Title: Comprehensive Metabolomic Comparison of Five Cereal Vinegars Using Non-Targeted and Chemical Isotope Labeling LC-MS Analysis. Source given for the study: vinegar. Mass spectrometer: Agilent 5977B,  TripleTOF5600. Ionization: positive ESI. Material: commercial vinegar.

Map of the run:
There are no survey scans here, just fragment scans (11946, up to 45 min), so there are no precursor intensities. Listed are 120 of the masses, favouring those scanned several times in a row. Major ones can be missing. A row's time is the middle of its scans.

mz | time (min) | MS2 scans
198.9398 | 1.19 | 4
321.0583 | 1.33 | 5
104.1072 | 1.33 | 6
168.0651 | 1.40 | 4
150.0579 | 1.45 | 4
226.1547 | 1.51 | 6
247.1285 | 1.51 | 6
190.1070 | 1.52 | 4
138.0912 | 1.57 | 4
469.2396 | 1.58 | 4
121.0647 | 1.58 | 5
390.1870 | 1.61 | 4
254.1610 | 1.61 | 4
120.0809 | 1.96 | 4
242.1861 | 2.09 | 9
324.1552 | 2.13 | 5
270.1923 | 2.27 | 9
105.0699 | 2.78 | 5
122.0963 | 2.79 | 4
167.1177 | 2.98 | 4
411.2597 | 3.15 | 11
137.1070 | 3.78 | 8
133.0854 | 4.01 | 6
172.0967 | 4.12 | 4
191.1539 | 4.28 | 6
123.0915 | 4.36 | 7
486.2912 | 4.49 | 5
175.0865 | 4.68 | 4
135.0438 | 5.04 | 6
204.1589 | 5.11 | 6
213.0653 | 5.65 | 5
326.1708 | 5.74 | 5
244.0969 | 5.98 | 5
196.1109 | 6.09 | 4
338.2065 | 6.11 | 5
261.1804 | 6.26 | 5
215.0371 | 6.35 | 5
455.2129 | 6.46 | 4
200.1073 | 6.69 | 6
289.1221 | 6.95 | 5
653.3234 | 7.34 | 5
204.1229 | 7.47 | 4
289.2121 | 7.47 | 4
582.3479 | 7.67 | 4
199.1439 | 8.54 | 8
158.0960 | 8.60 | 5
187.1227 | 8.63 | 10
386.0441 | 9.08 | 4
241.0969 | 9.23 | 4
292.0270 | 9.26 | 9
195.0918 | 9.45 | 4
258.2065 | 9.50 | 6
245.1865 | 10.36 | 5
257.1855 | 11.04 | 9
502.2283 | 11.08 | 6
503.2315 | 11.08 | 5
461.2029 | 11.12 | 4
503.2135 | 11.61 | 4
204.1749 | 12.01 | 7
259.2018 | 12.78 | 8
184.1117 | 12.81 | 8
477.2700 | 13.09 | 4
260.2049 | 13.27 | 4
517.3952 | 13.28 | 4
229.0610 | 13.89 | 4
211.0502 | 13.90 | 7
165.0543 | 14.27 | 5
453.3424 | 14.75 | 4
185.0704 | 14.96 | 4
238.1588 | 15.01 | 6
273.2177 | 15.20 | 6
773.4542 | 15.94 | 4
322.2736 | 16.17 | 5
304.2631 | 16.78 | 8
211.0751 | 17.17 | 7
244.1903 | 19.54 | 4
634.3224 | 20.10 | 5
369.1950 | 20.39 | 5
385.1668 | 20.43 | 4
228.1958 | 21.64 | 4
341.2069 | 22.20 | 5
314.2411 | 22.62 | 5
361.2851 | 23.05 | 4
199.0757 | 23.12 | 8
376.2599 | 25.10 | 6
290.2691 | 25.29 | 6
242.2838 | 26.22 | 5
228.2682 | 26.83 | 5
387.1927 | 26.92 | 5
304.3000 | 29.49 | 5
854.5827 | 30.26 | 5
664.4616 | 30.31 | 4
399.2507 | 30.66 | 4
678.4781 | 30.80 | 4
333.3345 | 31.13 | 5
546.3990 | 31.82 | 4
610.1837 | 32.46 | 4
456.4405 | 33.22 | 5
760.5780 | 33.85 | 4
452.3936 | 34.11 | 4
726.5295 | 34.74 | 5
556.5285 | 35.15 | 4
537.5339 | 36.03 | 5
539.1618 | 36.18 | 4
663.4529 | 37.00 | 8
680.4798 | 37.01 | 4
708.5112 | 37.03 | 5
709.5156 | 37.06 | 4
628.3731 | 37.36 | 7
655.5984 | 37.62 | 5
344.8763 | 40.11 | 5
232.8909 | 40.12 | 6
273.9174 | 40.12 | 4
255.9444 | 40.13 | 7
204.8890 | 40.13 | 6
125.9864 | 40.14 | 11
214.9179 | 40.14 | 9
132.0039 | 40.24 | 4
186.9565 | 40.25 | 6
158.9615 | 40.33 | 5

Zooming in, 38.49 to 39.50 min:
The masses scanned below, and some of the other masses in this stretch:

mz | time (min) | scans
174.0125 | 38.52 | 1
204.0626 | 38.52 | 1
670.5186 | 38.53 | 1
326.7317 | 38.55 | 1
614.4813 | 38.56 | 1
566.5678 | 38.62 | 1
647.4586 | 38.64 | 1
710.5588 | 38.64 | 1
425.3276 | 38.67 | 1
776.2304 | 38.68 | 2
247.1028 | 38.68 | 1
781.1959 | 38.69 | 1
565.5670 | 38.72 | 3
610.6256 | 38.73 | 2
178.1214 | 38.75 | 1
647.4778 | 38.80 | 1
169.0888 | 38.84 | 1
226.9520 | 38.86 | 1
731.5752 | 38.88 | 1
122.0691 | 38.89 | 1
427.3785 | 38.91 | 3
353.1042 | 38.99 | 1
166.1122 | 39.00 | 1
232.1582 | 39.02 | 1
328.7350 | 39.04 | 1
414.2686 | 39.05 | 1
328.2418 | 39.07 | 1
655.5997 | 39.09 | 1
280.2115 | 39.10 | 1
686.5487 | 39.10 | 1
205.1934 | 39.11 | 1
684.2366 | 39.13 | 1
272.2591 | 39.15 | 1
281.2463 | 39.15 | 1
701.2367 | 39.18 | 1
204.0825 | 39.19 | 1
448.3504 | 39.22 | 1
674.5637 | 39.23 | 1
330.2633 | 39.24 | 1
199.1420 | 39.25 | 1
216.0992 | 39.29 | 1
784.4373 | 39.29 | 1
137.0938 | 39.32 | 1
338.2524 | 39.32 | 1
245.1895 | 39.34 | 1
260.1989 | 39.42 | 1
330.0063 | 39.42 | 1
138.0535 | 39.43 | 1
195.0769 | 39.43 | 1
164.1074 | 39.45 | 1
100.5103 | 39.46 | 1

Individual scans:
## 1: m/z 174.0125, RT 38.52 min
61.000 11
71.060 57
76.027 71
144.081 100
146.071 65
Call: Formula: undetermined. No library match.

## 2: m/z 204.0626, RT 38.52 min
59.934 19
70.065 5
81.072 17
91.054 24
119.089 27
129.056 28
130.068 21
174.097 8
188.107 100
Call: Small ions: 91.054 C7H7+, 70.065 C4H8N+. Formula: undetermined. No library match.

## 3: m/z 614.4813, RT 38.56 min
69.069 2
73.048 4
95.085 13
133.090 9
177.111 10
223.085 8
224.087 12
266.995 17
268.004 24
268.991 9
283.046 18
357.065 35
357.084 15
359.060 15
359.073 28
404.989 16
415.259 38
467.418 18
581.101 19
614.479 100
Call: Small ions: 95.085 C7H11+, 69.069 C5H9+. Formula: undetermined. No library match.

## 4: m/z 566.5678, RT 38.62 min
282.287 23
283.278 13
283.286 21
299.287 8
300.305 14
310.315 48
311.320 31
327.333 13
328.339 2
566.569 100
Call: Ion formula C36H73N2O2+; adduct and structure open. What was isolated is the M+1 isotope of that ion.

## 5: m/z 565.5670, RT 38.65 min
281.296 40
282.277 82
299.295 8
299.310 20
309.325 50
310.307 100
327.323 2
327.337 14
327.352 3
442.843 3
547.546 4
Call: Ion formula C36H73N2O2+; adduct and structure open. This scan alone may not settle the call.

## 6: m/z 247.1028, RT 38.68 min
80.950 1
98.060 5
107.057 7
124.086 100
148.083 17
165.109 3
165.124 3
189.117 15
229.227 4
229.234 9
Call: Ranked ion formulas (unconfirmed): C8H15N4O5+ 0.10. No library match.

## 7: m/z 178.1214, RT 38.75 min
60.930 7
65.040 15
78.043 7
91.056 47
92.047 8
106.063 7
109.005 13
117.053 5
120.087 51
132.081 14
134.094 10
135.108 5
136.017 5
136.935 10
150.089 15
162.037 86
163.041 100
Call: Neutral losses: C2H6O to 132.081. Small ions: 132.081 C9H10N+. Formula: undetermined. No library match.

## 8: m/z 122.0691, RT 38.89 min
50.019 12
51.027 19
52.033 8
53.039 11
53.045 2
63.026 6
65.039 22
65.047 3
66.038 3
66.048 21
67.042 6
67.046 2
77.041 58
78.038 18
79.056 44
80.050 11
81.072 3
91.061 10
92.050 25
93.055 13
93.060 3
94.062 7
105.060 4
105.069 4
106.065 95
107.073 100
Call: Small ions: 93.055 C3H9O3+, 53.039 C4H5+. Formula: undetermined. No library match.

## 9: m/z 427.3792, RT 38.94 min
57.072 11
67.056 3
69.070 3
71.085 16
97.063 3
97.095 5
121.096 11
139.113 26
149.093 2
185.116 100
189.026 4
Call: Likely formula C26H50O4 ([M+H]+, ion C26H51O4+). Class: Fatty Acyls.
Structure candidates for C26H50O4 [M+H]+, most likely first: bis (2ethylhexyl) sebacate, CCCCC(CC)COC(=O)CCCCCCCCC(=O)OCC(CC)CCCC, p=0.21; Dioctyl sebacate, CCCCCCCCOC(=O)CCCCCCCCC(=O)OCCCCCCCC, p=0.08; none of these, p=0.71
Assigned peaks: 185.116 C10H17O3+; 139.113 C9H15O+; 71.085 C5H11+

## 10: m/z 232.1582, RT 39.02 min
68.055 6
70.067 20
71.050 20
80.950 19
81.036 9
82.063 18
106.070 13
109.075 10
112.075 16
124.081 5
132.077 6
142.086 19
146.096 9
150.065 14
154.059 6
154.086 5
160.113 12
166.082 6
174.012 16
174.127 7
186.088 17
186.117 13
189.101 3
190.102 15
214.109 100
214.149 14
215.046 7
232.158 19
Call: Neutral losses: H2O to 214.149, C2H6O to 186.117. Small ions: 160.113 C11H14N+. Formula: undetermined. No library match.

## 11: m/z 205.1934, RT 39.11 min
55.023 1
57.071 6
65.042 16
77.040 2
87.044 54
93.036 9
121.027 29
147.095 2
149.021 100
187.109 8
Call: Ion formula probably C15H25+. This spectrum alone may not be enough to confirm it. Some main peaks are unassigned, so the spectrum may be mixed.

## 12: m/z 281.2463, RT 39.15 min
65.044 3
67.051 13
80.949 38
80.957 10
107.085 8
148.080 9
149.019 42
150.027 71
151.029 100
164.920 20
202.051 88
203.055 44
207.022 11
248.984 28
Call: Ion formula probably C18H33O2+. This spectrum alone may not be enough to confirm it. Some main peaks are unassigned, so the spectrum may be mixed.

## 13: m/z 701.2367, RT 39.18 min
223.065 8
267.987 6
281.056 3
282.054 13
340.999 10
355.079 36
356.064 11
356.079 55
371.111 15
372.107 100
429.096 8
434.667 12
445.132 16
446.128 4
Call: Formula: undetermined. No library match.

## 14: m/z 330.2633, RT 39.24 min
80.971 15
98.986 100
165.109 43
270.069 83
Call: Ion formula probably C18H36NO4+.

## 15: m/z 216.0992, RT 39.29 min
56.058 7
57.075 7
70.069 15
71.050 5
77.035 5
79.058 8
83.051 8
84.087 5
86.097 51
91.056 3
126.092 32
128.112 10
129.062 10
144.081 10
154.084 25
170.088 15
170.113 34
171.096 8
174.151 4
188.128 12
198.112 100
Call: Small ions: 144.081 C10H10N+, 86.097 C5H12N+. Formula: undetermined. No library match.

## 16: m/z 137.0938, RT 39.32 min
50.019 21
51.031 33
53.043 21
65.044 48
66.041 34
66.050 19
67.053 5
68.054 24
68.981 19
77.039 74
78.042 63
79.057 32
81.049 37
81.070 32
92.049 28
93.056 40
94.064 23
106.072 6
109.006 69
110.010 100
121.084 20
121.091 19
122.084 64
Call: Small ions: 92.049 C6H6N+, 81.070 C6H9+, 77.039 C6H5+. Formula: undetermined. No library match.

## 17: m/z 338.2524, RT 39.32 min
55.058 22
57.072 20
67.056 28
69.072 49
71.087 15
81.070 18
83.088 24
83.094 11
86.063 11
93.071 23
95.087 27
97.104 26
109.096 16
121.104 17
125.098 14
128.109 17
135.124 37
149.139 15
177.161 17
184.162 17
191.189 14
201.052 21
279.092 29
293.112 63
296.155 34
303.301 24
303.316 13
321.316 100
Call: Small ions: 149.139 C5H17N4O+, 95.087 C7H11+, 93.071 C7H9+, 81.070 C6H9+. Formula: undetermined. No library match.

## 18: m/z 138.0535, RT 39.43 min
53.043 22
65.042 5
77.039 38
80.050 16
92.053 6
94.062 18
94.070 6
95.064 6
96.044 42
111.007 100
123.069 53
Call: Neutral losses: C2H2O to 96.044. Small ions: 80.050 C5H6N+, 77.039 C6H5+. Formula: undetermined. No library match.

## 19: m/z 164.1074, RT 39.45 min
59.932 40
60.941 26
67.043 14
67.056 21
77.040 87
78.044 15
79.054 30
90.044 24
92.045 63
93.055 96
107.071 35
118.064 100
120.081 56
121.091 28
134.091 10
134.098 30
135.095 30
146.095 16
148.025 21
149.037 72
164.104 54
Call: Likely formula C10H13NO ([M+H]+, ion C10H14NO+).

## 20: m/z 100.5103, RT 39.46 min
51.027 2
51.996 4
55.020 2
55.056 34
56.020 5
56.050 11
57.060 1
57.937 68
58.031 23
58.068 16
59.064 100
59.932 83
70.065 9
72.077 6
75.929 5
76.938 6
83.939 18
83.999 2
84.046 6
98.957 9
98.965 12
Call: Formula: undetermined. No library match.

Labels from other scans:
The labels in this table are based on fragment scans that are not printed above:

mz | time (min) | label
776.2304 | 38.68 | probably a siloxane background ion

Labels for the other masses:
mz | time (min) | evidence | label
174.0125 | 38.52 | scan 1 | unassigned
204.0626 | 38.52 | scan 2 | unassigned
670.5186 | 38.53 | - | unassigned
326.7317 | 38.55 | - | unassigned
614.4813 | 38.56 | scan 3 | unassigned
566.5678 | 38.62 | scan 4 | perhaps an isotope peak of C36H73N2O2+
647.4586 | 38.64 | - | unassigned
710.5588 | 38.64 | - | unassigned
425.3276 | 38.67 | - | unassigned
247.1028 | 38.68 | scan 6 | unassigned
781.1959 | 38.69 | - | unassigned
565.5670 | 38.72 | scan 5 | probably C36H73N2O2+
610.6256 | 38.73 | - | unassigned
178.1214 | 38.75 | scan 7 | unassigned
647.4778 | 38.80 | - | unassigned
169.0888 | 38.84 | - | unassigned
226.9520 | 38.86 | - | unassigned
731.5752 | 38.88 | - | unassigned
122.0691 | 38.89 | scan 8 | unassigned
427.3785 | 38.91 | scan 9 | probably C26H50O4 [M+H]+
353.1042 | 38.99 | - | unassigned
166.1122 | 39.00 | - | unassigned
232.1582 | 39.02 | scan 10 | unassigned
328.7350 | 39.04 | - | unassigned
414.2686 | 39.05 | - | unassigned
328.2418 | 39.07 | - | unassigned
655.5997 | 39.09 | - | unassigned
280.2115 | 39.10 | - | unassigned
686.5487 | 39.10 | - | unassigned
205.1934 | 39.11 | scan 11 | tentatively C15H25+ (the spectrum may be mixed)
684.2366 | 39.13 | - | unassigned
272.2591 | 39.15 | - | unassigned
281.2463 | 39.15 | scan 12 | tentatively C18H33O2+ (the spectrum may be mixed)
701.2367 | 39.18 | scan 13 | unassigned
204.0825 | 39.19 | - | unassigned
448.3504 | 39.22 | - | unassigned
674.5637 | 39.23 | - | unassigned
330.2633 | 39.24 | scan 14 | tentatively C18H36NO4+
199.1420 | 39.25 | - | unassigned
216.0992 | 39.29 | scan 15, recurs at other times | unassigned (perhaps background, or a peak's tail)
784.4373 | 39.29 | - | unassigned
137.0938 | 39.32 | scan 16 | unassigned
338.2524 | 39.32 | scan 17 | unassigned
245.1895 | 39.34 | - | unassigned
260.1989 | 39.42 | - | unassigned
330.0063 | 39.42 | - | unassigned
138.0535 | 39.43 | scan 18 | unassigned
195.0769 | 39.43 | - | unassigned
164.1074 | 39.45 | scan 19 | probably C10H13NO [M+H]+
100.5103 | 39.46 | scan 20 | unassigned